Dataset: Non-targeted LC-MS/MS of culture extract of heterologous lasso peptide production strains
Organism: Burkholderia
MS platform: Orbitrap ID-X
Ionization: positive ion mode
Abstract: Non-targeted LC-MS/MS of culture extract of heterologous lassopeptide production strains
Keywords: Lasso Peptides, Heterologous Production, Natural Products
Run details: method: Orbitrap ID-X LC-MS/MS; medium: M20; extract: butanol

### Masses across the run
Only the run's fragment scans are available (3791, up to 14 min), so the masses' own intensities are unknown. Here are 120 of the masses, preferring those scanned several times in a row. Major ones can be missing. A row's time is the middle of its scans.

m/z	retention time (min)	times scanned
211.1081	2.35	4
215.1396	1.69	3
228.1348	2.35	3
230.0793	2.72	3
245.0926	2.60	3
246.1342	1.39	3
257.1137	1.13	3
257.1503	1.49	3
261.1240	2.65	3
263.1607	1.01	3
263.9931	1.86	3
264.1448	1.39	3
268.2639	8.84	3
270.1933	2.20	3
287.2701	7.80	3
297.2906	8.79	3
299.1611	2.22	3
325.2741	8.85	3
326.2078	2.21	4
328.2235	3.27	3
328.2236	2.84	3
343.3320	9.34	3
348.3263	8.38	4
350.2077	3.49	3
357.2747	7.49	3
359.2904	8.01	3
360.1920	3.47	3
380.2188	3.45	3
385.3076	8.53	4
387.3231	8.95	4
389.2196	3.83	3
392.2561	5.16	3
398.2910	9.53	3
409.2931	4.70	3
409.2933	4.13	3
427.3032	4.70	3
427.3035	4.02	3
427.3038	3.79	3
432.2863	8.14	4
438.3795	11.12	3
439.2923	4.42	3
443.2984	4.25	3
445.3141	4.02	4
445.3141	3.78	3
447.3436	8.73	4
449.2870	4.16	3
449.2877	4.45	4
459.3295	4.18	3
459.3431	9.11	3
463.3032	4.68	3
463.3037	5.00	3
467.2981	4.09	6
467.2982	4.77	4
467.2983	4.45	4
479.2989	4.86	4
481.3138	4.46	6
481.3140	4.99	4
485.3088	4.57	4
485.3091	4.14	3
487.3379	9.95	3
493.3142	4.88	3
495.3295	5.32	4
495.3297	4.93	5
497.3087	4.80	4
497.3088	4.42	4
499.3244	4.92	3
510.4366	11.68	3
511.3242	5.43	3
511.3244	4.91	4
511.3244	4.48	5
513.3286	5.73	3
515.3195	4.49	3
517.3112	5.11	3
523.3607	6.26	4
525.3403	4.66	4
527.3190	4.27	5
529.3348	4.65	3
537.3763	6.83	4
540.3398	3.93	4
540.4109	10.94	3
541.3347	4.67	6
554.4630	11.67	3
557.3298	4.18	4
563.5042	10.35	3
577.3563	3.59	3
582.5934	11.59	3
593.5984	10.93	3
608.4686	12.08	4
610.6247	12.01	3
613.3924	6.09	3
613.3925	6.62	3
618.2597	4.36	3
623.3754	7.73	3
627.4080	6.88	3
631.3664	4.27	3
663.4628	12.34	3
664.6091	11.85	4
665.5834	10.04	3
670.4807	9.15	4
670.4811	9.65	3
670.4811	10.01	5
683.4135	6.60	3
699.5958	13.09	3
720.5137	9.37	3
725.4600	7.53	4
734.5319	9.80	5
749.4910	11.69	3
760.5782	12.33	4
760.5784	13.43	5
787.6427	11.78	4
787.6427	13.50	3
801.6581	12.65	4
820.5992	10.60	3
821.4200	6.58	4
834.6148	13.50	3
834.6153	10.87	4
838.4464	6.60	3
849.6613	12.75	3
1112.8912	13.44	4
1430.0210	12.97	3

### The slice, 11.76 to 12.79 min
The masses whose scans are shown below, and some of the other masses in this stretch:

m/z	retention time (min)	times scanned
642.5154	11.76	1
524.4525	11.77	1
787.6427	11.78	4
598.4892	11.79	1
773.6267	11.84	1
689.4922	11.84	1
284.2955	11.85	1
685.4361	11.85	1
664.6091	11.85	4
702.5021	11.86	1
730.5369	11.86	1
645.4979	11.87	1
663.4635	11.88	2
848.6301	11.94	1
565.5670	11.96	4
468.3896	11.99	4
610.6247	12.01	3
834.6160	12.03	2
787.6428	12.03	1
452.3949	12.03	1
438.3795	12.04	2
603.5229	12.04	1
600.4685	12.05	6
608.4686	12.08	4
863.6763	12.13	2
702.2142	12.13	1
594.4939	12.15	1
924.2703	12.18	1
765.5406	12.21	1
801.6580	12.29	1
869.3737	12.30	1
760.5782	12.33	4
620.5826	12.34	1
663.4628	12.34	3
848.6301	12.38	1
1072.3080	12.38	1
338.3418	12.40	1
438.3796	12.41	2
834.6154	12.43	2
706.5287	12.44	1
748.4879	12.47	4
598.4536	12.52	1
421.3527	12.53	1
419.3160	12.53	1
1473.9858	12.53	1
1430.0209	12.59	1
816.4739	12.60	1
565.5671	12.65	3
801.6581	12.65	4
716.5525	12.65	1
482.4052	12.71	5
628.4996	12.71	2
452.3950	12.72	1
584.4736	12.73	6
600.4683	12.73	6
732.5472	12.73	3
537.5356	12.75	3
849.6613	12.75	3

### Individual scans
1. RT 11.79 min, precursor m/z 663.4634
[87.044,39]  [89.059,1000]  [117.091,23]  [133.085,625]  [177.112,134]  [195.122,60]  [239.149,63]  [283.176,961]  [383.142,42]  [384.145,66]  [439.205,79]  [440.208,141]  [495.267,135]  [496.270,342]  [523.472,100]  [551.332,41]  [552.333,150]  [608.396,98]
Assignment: Best ion formula, uncertain: C33H68NaO11+. This ion alone may not settle the call.
Fragment ions: m/z 89.059 C4H9O2+ | m/z 133.085 C6H13O3+ | m/z 177.112 C8H17O4+ | m/z 195.122 C8H19O5+ | m/z 239.149 C10H23O6+ | m/z 283.176 C12H27O7+ | m/z 523.472 C31H64NaO4+

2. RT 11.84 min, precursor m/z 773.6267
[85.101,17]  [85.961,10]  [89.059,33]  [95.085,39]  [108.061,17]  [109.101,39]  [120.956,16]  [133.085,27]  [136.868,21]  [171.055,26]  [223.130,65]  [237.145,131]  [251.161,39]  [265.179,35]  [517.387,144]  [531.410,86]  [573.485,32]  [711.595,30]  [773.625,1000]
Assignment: Fragments with one fitting formula: 109.101 C8H13+, 95.085 C7H11+, 89.059 C4H9O2+, 85.101 C6H13+. Often a marker: 89.059 (polyethylene glycol unit); isomers are possible.

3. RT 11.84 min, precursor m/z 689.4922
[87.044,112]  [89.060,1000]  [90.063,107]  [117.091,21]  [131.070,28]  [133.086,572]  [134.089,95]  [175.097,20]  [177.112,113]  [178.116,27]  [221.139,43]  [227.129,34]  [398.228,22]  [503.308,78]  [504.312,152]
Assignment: Fragments with one fitting formula: 133.086 C6H13O3+, 89.060 C4H9O2+, 87.044 C4H7O2+. Often a marker: 133.086 (polyethylene glycol unit), 89.060 (polyethylene glycol unit); isomers are possible.

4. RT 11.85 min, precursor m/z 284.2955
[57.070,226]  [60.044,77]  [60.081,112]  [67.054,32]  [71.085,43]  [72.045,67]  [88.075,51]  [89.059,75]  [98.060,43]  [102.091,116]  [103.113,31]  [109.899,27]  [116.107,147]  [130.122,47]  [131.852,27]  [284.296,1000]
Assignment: The ion is C18H38NO+. May be an in-source fragment.
Fragment ions: m/z 57.070 C4H9+ | m/z 60.044 C2H6NO+ | m/z 60.081 C3H10N+ | m/z 67.054 C5H7+ | m/z 71.085 C5H11+ | m/z 72.045 C3H6NO+ | m/z 88.075 C4H10NO+ | m/z 102.091 C5H12NO+ | m/z 103.113 C6H15O+ | m/z 116.107 C6H14NO+ | m/z 130.122 C7H16NO+ | m/z 284.296 C18H38NO+ precursor

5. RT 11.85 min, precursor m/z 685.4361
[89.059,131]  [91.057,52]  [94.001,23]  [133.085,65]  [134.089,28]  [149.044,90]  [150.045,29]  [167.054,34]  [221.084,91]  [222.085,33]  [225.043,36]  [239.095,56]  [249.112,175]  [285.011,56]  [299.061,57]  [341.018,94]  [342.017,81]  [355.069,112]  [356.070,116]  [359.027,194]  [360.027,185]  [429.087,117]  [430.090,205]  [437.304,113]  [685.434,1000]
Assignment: Likely siloxane background ion.

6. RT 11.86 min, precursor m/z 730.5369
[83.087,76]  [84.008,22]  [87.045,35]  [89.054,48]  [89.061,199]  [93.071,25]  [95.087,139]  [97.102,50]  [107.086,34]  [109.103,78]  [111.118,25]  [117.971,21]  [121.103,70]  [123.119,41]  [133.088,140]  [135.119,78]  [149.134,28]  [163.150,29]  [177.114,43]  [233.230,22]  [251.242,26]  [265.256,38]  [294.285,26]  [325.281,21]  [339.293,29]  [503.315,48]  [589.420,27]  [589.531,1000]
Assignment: Best ion formula, uncertain: C40H77NO8P+.
Fragment ions: m/z 503.315 C26H48O7P+ | m/z 589.531 C35H74O4P+

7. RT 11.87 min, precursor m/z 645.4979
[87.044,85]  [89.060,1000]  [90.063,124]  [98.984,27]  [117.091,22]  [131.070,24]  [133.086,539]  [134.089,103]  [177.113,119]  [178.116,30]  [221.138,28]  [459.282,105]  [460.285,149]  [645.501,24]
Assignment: Likely formula C32H66O11 ([M+NH4]+, ion C32H70NO11+). Class: Organooxygen compounds. What was isolated is the M+1 isotope of that ion.

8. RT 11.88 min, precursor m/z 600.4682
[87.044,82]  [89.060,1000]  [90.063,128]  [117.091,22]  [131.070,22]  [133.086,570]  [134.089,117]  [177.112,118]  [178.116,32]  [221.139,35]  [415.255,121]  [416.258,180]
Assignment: Likely Polidocanol, CCCCCCCCCCCCOCCOCCOCCOCCOCCOCCOCCOCCOCCO or a close isomer (C30H62O10, [M+NH4]+). Class: Organooxygen compounds.
Fragment ions: m/z 87.044 C4H7O2+ | m/z 89.060 C4H9O2+ | m/z 133.086 C6H13O3+ | m/z 177.112 C8H17O4+ | m/z 415.255 C18H39O10+

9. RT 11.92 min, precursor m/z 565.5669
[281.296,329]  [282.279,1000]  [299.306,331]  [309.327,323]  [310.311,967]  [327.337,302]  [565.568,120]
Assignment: Likely N-[2-(hexadecanoylamino)ethyl]octadecanamide, CCCCCCCCCCCCCCCCCC(=O)NCCNC(=O)CCCCCCCCCCCCCCC or a close isomer (C36H72N2O2, [M+H]+). Class: Fatty Acyls.
Fragment ions: m/z 281.296 C18H37N2+ | m/z 282.279 C18H36NO+ | m/z 299.306 C18H39N2O+ | m/z 309.327 C20H41N2+ | m/z 310.311 C20H40NO+ | m/z 327.337 C20H43N2O+ | m/z 565.568 C36H73N2O2+ precursor

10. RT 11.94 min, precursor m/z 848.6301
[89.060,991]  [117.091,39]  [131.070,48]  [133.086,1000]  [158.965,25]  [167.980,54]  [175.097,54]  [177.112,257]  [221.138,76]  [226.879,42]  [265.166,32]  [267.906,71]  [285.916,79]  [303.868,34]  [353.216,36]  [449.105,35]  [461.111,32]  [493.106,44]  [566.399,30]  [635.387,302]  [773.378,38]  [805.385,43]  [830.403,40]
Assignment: Best ion formula, uncertain: C42H90NO15+.
Fragment ions: m/z 89.060 C4H9O2+ | m/z 131.070 C6H11O3+ | m/z 133.086 C6H13O3+ | m/z 175.097 C8H15O4+ | m/z 177.112 C8H17O4+ | m/z 221.138 C10H21O5+ | m/z 635.387 C28H59O15+
Candidates for C42H86O15 [M+NH4]+, with the chance of each: CCCCCCCCCCCCCCOCCOCCOCCOCCOCCOCCOCCOCCOCCOCCOCCOCCOCCOCCO 0.46 | other 0.54

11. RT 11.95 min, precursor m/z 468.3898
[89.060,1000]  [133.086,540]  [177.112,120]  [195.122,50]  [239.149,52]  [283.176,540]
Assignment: Likely formula C24H50O7 ([M+NH4]+, ion C24H54NO7+). Class: Organooxygen compounds.
Fragment ions: m/z 195.122 C8H19O5+ | m/z 239.149 C10H23O6+ | m/z 283.176 C12H27O7+
Candidates for C24H50O7 [M+NH4]+, with the chance of each: Hexaethylene glycol monododecyl ether, CCCCCCCCCCCCOCCOCCOCCOCCOCCOCCO 0.38 | CCCCCCCCCCC(C)OCCOCCOCCOCCOCCOCCO (in silico) 0.05 | other 0.57

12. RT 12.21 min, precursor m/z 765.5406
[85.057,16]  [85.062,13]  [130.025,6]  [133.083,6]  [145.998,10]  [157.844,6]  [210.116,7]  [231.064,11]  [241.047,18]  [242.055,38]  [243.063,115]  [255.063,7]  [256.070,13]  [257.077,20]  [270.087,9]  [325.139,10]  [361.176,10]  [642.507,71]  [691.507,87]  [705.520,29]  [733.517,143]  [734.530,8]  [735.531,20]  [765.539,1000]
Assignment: Losses from the precursor: CH2O to 735.531, C2H4O2 to 705.520.

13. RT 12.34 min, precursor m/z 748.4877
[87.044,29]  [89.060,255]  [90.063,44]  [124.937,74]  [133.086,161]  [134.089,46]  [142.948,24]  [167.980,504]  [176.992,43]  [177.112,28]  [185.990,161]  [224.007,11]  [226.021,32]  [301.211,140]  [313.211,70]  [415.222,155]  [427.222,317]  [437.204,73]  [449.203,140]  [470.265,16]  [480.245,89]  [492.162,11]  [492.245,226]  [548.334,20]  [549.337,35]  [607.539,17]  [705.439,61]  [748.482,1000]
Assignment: Fragments with one fitting formula: 133.086 C6H13O3+, 89.060 C4H9O2+, 87.044 C4H7O2+. Often a marker: 133.086 (polyethylene glycol unit), 89.060 (polyethylene glycol unit); isomers are possible.

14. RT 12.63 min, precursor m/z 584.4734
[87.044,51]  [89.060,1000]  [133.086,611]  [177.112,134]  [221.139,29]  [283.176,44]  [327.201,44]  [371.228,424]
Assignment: Tentatively CCCCCCCCCCCCCCOCCOCCOCCOCCOCCOCCOCCOCCO or a related isomer (C30H62O9, [M+NH4]+). Class: Organooxygen compounds.
Fragment ions: m/z 87.044 C4H7O2+ | m/z 89.060 C4H9O2+ | m/z 133.086 C6H13O3+ | m/z 177.112 C8H17O4+ | m/z 283.176 C12H27O7+ | m/z 327.201 C14H31O8+ | m/z 371.228 C16H35O9+

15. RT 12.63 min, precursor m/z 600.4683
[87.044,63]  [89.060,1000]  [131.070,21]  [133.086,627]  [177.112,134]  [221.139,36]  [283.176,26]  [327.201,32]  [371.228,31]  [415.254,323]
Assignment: Likely Polidocanol, CCCCCCCCCCCCOCCOCCOCCOCCOCCOCCOCCOCCOCCO or a close isomer (C30H62O10, [M+NH4]+). Class: Organooxygen compounds.
Fragment ions: m/z 87.044 C4H7O2+ | m/z 89.060 C4H9O2+ | m/z 133.086 C6H13O3+ | m/z 177.112 C8H17O4+ | m/z 415.254 C18H39O10+

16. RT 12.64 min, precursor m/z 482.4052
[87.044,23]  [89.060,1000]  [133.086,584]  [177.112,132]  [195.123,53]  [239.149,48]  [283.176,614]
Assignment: Likely formula C25H52O7 ([M+NH4]+, ion C25H56NO7+). Class: Organooxygen compounds.
Fragment ions: m/z 195.123 C8H19O5+ | m/z 239.149 C10H23O6+ | m/z 283.176 C12H27O7+
Candidates for C25H52O7 [M+NH4]+, with the chance of each: CCCCCCCCCCCCCOCCOCCOCCOCCOCCOCCO 0.27 | CCCCCCCCCCCC(C)OCCOCCOCCOCCOCCOCCO (in silico) 0.08 | other 0.65

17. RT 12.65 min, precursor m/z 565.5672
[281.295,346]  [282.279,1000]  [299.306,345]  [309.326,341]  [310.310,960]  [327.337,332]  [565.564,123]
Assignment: Likely N-[2-(hexadecanoylamino)ethyl]octadecanamide, CCCCCCCCCCCCCCCCCC(=O)NCCNC(=O)CCCCCCCCCCCCCCC or a close isomer (C36H72N2O2, [M+H]+). Class: Fatty Acyls.
Fragment ions: m/z 281.295 C18H37N2+ | m/z 282.279 C18H36NO+ | m/z 299.306 C18H39N2O+ | m/z 309.326 C20H41N2+ | m/z 310.310 C20H40NO+ | m/z 327.337 C20H43N2O+ | m/z 565.564 C36H73N2O2+ precursor

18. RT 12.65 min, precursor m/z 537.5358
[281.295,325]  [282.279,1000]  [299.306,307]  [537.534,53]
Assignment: Likely N-[2-(hexadecanoylamino)ethyl]hexadecanamide, CCCCCCCCCCCCCCCC(=O)NCCNC(=O)CCCCCCCCCCCCCCC or a close isomer (C34H68N2O2, [M+H]+). Class: Fatty Acyls.
Fragment ions: m/z 281.295 C18H37N2+ | m/z 282.279 C18H36NO+ | m/z 299.306 C18H39N2O+ | m/z 537.534 C34H69N2O2+ precursor

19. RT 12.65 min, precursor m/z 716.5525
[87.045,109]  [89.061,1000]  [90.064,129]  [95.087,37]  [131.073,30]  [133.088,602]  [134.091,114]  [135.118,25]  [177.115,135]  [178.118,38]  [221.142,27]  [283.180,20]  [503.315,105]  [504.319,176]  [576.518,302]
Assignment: Best ion formula, uncertain: C36H78NO12+.

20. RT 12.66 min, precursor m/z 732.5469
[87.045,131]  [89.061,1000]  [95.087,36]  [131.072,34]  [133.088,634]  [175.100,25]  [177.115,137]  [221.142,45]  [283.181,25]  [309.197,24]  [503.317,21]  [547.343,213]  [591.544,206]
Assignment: Best ion formula, uncertain: C36H78NO13+. This scan alone may not settle the call.

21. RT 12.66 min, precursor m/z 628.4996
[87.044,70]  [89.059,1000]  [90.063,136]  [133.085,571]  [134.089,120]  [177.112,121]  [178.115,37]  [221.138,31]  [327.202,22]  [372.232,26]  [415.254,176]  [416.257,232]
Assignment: Likely formula C32H66O10 ([M+NH4]+, ion C32H70NO10+). Class: Organooxygen compounds.
Fragment ions: m/z 87.044 C4H7O2+ | m/z 89.059 C4H9O2+ | m/z 133.085 C6H13O3+ | m/z 177.112 C8H17O4+ | m/z 415.254 C18H39O10+
Candidates for C32H66O10 [M+NH4]+, with the chance of each: CCCCCCCCCCCCCCOCCOCCOCCOCCOCCOCCOCCOCCOCCO 0.29 | CCCCCCCCCCCCC(C)OCCOCCOCCOCCOCCOCCOCCOCCOCCO (in silico) 0.04 | other 0.67

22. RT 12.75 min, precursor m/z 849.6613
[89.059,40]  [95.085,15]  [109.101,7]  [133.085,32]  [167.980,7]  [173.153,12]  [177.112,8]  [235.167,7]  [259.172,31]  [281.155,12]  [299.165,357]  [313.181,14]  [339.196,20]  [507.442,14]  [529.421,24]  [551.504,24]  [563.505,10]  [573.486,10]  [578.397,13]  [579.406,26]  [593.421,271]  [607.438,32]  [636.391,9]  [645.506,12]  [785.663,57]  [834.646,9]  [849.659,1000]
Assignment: Likely formula C49H94O7S ([M+Na]+, ion C49H94NaO7S+). Class: Glycerolipids.
Fragment ions: m/z 95.085 C7H11+ | m/z 259.172 C14H27O2S+ | m/z 507.442 C32H59O4+ | m/z 529.421 C32H58NaO4+ | m/z 579.406 C32H60NaO5S+ | m/z 593.421 C33H62NaO5S+ | m/z 607.438 C34H64NaO5S+ | m/z 785.663 C48H90NaO6+ loss of CH4OS | m/z 849.659 C49H94NaO7S+ precursor
Candidates for C49H94O7S [M+Na]+, with the chance of each: CCCCCCCCCCCCCCCC(=O)OCC(COC(=O)CCCCCCCCCCCCS(C)=O)OC(=O)CCCCCCCCCCCCCCC (in silico) 0.16 | other 0.84

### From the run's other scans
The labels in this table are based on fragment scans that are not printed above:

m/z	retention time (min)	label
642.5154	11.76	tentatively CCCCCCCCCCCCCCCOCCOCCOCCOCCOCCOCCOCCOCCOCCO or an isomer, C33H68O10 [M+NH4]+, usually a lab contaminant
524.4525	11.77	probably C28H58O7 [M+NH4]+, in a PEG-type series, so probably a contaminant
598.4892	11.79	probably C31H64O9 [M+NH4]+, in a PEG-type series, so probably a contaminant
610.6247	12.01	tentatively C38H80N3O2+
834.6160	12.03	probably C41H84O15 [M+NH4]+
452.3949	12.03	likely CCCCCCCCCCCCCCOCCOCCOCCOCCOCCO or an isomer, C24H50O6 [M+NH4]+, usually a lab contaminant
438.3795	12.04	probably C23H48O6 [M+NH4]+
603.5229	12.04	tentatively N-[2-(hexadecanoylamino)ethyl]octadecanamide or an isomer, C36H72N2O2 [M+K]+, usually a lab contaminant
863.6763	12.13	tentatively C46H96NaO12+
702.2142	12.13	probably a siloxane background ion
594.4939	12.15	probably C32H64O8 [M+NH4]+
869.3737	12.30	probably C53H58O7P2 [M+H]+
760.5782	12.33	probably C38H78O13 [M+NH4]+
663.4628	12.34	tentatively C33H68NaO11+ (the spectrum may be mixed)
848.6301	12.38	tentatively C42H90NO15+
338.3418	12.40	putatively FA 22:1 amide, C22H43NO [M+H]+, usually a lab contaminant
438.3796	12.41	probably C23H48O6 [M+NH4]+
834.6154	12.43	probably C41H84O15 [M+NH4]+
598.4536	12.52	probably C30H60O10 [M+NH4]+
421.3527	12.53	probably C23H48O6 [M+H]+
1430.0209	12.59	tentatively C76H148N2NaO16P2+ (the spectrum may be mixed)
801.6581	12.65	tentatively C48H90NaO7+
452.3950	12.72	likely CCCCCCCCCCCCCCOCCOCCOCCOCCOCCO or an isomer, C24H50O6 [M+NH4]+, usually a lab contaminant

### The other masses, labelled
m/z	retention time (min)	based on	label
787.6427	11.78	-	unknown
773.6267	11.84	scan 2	unknown
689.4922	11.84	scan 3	unknown
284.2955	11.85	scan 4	C18H38NO+
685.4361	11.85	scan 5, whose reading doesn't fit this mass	unknown
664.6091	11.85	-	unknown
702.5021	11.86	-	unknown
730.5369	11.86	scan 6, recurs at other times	tentatively C40H77NO8P+ (perhaps background, or a peak's tail)
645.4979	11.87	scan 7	perhaps an isotope peak of C32H70NO11+
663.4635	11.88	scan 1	tentatively C33H68NaO11+
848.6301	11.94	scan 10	tentatively C42H90NO15+
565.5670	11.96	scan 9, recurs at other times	likely N-[2-(hexadecanoylamino)ethyl]octadecanamide or an isomer, C36H72N2O2 [M+H]+, usually a lab contaminant (perhaps background, or a peak's tail)
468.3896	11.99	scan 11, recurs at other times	probably C24H50O7 [M+NH4]+ (perhaps background, or a peak's tail)
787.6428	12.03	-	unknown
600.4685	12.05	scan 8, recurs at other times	likely Polidocanol or an isomer, C30H62O10 [M+NH4]+, usually a lab contaminant (perhaps background, or a peak's tail)
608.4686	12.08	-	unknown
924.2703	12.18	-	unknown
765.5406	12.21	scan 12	unknown
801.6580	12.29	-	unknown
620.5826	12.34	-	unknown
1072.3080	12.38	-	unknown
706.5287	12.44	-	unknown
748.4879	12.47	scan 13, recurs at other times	unknown (perhaps background, or a peak's tail)
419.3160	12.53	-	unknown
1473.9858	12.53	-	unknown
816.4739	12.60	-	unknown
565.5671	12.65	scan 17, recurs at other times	likely N-[2-(hexadecanoylamino)ethyl]octadecanamide or an isomer, C36H72N2O2 [M+H]+, usually a lab contaminant (perhaps background, or a peak's tail)
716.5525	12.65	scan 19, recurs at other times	tentatively C36H78NO12+ (perhaps background, or a peak's tail)
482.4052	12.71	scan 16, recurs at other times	probably C25H52O7 [M+NH4]+ (perhaps background, or a peak's tail)
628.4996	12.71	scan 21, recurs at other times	probably C32H66O10 [M+NH4]+ (perhaps background, or a peak's tail)
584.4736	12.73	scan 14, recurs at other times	tentatively CCCCCCCCCCCCCCOCCOCCOCCOCCOCCOCCOCCOCCO or an isomer, C30H62O9 [M+NH4]+, usually a lab contaminant (perhaps background, or a peak's tail)
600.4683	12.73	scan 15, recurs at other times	likely Polidocanol or an isomer, C30H62O10 [M+NH4]+, usually a lab contaminant (perhaps background, or a peak's tail)
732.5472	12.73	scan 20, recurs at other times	tentatively C36H78NO13+ (perhaps background, or a peak's tail)
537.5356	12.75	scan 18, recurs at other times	likely N-[2-(hexadecanoylamino)ethyl]hexadecanamide or an isomer, C34H68N2O2 [M+H]+, usually a lab contaminant (perhaps background, or a peak's tail)
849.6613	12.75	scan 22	probably C49H94O7S [M+Na]+